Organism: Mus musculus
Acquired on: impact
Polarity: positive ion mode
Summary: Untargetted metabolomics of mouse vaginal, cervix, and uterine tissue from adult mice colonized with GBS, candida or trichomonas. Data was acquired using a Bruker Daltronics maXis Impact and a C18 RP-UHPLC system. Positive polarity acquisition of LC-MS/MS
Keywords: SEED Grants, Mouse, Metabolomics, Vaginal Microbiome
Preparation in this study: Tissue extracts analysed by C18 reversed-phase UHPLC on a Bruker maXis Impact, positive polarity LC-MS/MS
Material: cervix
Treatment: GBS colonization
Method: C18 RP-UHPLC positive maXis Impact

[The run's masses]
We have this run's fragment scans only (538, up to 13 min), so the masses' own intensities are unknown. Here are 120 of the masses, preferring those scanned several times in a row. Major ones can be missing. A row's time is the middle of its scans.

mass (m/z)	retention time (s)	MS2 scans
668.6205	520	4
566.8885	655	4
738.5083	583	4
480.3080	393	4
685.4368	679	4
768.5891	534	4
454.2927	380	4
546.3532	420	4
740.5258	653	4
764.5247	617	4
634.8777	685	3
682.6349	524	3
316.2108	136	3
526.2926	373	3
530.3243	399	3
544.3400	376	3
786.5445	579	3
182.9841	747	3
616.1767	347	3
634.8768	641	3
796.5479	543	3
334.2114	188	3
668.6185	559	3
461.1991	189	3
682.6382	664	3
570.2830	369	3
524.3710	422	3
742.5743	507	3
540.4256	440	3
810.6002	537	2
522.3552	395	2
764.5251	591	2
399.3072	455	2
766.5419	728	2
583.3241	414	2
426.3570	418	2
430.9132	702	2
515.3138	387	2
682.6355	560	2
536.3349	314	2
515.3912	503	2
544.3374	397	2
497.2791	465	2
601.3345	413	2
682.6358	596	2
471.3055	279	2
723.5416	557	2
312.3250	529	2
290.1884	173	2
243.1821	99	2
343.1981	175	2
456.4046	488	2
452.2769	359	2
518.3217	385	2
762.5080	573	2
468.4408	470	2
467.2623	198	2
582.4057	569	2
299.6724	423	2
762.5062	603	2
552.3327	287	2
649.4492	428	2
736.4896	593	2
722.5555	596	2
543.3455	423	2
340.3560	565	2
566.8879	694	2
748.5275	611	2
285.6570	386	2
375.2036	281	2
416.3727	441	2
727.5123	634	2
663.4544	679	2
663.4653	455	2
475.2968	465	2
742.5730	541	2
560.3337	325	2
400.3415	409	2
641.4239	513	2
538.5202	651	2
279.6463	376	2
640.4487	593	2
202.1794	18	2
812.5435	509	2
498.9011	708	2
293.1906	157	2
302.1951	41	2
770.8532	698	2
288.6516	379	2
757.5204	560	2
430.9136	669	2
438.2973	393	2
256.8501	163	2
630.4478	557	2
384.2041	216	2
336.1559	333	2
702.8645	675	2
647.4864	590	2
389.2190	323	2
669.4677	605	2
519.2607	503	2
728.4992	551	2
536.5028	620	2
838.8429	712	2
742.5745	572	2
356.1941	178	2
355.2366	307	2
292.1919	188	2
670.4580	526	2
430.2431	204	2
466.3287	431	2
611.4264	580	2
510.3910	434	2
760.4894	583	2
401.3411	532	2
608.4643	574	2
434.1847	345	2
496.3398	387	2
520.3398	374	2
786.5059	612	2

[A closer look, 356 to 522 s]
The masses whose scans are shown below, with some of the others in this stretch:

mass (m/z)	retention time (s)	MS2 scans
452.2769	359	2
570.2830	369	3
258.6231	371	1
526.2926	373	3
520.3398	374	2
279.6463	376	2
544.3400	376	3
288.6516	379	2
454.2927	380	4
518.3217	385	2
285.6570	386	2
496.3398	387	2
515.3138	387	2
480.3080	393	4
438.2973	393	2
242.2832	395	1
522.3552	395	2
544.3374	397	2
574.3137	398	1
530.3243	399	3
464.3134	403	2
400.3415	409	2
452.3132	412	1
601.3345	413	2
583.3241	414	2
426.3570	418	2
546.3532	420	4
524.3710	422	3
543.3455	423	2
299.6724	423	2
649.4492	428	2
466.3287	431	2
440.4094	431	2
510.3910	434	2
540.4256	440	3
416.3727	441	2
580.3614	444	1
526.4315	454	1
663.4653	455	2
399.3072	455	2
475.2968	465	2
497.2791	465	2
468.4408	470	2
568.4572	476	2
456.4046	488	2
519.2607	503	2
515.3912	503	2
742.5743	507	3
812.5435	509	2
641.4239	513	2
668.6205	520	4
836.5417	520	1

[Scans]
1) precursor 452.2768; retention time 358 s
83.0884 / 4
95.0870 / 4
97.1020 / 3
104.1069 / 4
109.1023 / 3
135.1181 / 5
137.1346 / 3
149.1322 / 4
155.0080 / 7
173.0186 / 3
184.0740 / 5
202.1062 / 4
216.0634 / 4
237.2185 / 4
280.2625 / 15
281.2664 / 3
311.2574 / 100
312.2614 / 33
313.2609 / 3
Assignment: The ion is C21H43NO7P+.
Peaks:
104.1069 C5H14NO+
280.2625 C18H34NO+ loss of C3H9O6P
311.2574 C19H35O3+ loss of C2H8NO4P

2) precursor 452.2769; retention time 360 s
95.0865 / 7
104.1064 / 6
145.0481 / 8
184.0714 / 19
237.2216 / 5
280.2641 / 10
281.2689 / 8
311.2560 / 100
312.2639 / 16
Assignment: The ion is C21H43NO7P+. This scan alone may not settle the call.

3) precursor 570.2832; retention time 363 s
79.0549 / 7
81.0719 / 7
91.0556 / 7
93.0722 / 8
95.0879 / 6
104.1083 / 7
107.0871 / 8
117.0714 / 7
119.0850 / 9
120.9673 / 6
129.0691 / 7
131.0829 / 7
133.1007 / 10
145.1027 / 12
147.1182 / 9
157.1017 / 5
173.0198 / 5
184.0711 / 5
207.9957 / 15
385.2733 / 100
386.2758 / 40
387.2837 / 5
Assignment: Tentatively the lipid LPS 22:6 (C28H44NO9P, [M+H]+). This scan alone may not settle the call.
Peaks:
79.0549 C6H7+
119.0850 C9H11+
129.0691 C10H9+
133.1007 C10H13+
157.1017 C12H13+
385.2733 C25H37O3+ loss of C3H8NO6P

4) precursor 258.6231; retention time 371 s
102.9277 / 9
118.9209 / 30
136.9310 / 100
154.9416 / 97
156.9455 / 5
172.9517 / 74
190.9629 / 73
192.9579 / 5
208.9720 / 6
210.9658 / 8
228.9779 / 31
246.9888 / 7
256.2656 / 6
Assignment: Likely inorganic or metal-containing ion.

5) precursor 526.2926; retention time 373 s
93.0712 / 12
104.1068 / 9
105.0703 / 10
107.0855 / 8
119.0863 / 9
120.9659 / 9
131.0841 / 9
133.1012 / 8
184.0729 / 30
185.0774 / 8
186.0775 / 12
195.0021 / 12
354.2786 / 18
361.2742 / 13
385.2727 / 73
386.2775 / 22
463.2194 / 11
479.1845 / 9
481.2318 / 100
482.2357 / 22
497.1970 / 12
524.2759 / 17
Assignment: The ion is C27H45NO7P+. This scan alone may not settle the call.

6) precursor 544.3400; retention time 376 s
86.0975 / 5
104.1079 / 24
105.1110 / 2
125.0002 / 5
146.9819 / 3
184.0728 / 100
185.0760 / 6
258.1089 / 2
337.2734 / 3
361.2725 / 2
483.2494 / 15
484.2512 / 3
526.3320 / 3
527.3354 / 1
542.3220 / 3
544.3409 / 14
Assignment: Probably LPC 20:4, C28H50NO7P, as [M+H]+.
Peaks:
104.1079 C5H14NO+
125.0002 C2H6O4P+
544.3409 C28H51NO7P+ precursor

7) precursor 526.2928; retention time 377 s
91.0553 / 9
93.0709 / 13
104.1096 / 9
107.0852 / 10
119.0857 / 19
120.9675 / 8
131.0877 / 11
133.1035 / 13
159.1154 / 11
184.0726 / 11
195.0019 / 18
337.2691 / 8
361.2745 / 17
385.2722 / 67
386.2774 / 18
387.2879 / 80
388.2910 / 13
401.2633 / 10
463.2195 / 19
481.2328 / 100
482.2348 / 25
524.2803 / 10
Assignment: Ion formula probably C27H45NO7P+.
Peaks:
107.0852 C8H11+
119.0857 C9H11+
361.2745 C23H37O3+ loss of C4H8NO4P
387.2879 C25H39O3+ loss of C2H6NO4P
481.2328 C25H38O7P+ loss of C2H7N

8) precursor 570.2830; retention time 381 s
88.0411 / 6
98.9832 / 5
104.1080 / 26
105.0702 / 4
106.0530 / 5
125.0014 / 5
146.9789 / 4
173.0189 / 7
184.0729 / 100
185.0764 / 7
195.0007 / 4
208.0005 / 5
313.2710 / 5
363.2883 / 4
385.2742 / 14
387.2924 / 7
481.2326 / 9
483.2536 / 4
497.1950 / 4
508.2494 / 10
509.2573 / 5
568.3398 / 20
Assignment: Tentatively the lipid LPS 22:6 (C28H44NO9P, [M+H]+). This scan alone may not settle the call.
Peaks:
98.9832 H4O4P+
104.1080 C5H14NO+
105.0702 C8H9+
208.0005 C5H7NO6P+
363.2883 C23H39O3+
385.2742 C25H37O3+ loss of C3H8NO6P
497.1950 C24H34O9P+ loss of C4H11N

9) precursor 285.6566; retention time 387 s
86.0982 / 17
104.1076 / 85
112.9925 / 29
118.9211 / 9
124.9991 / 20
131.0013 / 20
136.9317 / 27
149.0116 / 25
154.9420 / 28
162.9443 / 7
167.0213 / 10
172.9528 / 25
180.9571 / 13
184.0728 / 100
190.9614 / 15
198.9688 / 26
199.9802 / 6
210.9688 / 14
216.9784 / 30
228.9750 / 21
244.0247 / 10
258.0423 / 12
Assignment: Likely inorganic or metal-containing ion. This scan alone may not settle the call.

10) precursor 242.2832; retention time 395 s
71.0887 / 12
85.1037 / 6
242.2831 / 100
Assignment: Ion formula probably C16H36N+. This scan alone may not settle the call.

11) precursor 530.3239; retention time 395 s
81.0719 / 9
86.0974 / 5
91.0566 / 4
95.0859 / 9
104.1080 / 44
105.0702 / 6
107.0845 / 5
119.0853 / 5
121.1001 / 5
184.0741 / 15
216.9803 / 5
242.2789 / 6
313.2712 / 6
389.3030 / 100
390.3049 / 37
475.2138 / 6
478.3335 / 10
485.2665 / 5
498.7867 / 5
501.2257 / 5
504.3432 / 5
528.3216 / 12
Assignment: The ion is C27H49NO7P+. This scan alone may not settle the call.

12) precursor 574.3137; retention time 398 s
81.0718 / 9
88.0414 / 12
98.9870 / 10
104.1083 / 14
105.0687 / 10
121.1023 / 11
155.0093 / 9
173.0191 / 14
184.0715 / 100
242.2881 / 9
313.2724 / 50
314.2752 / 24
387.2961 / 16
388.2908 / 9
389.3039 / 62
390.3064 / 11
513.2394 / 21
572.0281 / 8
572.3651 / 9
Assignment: Ion formula probably C28H49NO9P+.

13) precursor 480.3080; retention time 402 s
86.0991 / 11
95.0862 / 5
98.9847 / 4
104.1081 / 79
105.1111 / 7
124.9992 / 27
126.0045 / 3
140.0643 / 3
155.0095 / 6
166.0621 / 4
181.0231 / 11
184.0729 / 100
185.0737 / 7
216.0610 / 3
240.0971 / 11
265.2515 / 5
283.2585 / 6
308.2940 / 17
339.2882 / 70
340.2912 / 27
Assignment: The ion is C23H47NO7P+. This scan alone may not settle the call.
Peaks:
95.0862 C7H11+
98.9847 H4O4P+
124.9992 C2H6O4P+
155.0095 C3H8O5P+
265.2515 C18H33O+
308.2940 C20H38NO+ loss of C3H9O6P
339.2882 C21H39O3+ loss of C2H8NO4P

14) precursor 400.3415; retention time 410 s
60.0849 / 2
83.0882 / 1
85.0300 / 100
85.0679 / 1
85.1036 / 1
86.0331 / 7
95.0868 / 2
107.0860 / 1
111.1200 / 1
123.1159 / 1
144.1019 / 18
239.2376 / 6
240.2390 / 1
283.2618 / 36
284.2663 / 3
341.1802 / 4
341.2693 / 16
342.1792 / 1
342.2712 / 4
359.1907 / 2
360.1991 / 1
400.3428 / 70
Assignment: The ion is C23H46NO4+. This scan alone may not settle the call.

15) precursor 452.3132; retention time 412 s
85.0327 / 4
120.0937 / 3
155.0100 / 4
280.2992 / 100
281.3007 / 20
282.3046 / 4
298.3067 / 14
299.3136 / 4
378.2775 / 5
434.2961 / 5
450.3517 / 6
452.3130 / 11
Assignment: Tentatively the lipid LPE O-17:1 (C22H46NO6P, [M+H]+). This scan alone may not settle the call.
Peaks:
280.2992 C19H38N+ loss of C3H9O6P
378.2775 C19H41NO4P+ loss of C3H6O2
452.3130 C22H47NO6P+ precursor

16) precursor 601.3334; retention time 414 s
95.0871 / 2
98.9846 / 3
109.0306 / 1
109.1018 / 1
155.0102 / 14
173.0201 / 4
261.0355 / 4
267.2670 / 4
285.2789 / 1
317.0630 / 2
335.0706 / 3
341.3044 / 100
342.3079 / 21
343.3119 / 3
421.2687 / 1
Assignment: Probably LPI 18:0, C27H53O12P, as [M+H]+.
Peaks:
155.0102 C3H8O5P+
341.3044 C21H41O3+

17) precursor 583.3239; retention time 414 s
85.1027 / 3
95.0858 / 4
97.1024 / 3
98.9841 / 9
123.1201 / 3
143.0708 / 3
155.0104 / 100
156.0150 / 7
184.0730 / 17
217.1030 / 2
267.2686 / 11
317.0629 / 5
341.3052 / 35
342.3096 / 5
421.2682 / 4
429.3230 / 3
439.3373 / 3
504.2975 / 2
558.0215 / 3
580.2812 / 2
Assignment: Probably LPI 18:0, C27H53O12P, as [M+H-H2O]+.
Peaks:
95.0858 C7H11+
98.9841 H4O4P+
155.0104 C3H8O5P+
267.2686 C18H35O+
317.0629 C9H18O10P+
341.3052 C21H41O3+

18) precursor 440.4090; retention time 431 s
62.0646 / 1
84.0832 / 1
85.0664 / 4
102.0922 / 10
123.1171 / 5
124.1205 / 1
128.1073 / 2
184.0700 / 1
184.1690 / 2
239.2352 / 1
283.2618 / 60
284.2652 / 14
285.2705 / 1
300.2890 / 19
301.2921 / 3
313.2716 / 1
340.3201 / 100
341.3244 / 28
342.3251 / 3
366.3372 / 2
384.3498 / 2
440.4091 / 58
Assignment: C27H54NO3+; most likely C27H53NO3 as [M+H]+. No structure assigned.
Peaks:
102.0922 C5H12NO+
123.1171 C9H15+
300.2890 C18H38NO2+ loss of C9H16O
340.3201 C21H42NO2+ loss of C6H12O
440.4091 C27H54NO3+ precursor
Structure candidates for C27H53NO3 [M+H]+, most likely first:
CCCCCCCCCCCCCCCC(=O)OCCN1C(C)(C)CC(O)CC1(C)C (in silico) 20%
none of these 80%

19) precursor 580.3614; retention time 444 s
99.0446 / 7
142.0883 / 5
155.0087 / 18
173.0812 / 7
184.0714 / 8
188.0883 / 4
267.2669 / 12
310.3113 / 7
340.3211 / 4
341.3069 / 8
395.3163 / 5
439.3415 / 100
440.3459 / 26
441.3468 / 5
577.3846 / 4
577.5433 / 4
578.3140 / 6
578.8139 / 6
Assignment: The ion is C28H55NO9P+. This scan alone may not settle the call.
Peaks:
99.0446 C5H7O2+
173.0812 C8H13O4+
310.3113 C20H40NO+
340.3211 C21H42NO2+
395.3163 C24H43O4+ loss of C4H12NO5P
439.3415 C26H47O5+ loss of C2H8NO4P

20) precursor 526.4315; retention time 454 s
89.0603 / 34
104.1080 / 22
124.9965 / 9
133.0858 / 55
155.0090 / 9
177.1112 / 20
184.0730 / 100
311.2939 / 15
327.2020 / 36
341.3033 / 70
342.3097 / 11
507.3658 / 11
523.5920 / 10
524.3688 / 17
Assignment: Small ions: 133.0858 C6H13O3+, 89.0603 C4H9O2+. Often a marker: 133.0858 (polyethylene glycol unit), 89.0603 (polyethylene glycol unit); isomers are possible.

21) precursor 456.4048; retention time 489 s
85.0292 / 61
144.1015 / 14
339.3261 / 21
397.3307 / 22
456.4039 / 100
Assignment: The ion is C27H54NO4+.
Peaks:
85.0292 C4H5O2+
144.1015 C7H14NO2+
339.3261 C22H43O2+ loss of C5H11NO2
397.3307 C24H45O4+ loss of C3H9N
456.4039 C27H54NO4+ precursor

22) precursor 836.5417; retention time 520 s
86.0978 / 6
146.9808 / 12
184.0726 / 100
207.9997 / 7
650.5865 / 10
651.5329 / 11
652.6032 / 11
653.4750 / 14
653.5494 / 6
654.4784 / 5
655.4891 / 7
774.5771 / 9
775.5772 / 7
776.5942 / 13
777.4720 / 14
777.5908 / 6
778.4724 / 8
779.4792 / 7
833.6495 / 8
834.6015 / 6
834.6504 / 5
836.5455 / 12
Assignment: [M+H]+ of C46H78NO10P; a weak lead is CCCc1oc(CCCCCCCCC(=O)OCC(COP(=O)([O-])OCC[N+](C)(C)C)OC(=O)CCCC=CCC=CCC=CCC=CCCCCCO)c(C)c1C or something close to it. This scan alone may not settle the call.
Peaks:
146.9808 C3HNO6+•
207.9997 C5H7NO6P+
650.5865 C44H76NO2+ loss of C2H3O8P
652.6032 C44H78NO2+ loss of C2HO8P
653.5494 C43H73O4+ loss of C3H6NO6P
655.4891 C34H72O9P+ loss of C12H7NO
777.4720 C43H70O10P+ loss of C3H9N
836.5455 C46H79NO10P+ precursor

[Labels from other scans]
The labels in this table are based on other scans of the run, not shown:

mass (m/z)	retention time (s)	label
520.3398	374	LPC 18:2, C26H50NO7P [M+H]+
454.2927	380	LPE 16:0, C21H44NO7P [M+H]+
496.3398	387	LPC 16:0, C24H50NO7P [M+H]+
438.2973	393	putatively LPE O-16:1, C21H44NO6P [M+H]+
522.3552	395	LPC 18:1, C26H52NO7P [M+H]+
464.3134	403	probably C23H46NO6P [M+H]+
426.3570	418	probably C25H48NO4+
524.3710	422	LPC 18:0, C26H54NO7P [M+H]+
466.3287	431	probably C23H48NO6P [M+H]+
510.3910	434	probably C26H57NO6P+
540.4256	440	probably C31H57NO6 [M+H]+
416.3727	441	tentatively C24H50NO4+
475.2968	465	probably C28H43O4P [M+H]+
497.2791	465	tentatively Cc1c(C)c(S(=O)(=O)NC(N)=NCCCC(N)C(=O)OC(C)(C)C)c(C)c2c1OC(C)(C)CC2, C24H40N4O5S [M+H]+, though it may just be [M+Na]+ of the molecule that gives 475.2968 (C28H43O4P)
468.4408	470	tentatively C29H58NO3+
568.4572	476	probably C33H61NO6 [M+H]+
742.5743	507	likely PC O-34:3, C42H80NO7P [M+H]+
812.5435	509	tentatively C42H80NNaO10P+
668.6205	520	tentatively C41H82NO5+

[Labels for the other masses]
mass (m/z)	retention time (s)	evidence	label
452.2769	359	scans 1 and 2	C21H43NO7P+
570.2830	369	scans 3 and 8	tentatively LPS 22:6, C28H44NO9P [M+H]+
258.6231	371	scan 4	probably an inorganic or metal-containing ion
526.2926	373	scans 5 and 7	probably C27H45NO7P+
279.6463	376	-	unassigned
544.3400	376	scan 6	likely LPC 20:4, C28H50NO7P [M+H]+
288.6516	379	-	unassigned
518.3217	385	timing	probably [M+Na]+ of the molecule that gives 496.3398 (LPC 16:0)
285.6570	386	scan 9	probably an inorganic or metal-containing ion
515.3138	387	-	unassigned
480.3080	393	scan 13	probably C23H47NO7P+
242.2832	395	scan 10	tentatively C16H36N+
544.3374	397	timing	probably [M+Na]+ of the molecule that gives 522.3552 (LPC 18:1)
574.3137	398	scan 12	tentatively C28H49NO9P+
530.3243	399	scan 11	probably C27H49NO7P+
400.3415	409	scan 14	probably C23H46NO4+
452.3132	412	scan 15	tentatively LPE O-17:1, C22H46NO6P [M+H]+
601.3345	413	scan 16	likely LPI 18:0, C27H53O12P [M+H]+
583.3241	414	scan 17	likely LPI 18:0, C27H53O12P [M+H-H2O]+
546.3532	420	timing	probably [M+Na]+ of the molecule that gives 524.3710 (LPC 18:0)
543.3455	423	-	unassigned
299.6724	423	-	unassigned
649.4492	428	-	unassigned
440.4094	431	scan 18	probably C27H53NO3 [M+H]+
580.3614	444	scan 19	probably C28H55NO9P+
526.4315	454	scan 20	unassigned
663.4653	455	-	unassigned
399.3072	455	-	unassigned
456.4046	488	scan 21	C27H54NO4+
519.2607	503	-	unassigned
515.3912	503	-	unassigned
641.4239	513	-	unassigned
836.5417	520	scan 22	tentatively CCCc1oc(CCCCCCCCC(=O)OCC(COP(=O)([O-])OCC[N+](C)(C)C)OC(=O)CCCC=CCC=CCC=CCC=CCCCCCO)c(C)c1C or an isomer, C46H78NO10P [M+H]+

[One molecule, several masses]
- At 387 s, 2 masses probably come from one molecule, LPC 16:0 (C24H50NO7P): 496.3398 [M+H]+ and 518.3217 [M+Na]+.
- At 395 s, 2 masses probably come from one molecule, LPC 18:1 (C26H52NO7P): 522.3552 [M+H]+ and 544.3374 [M+Na]+.
- At 422 s, 2 masses probably come from one molecule, LPC 18:0 (C26H54NO7P): 524.3710 [M+H]+ and 546.3532 [M+Na]+.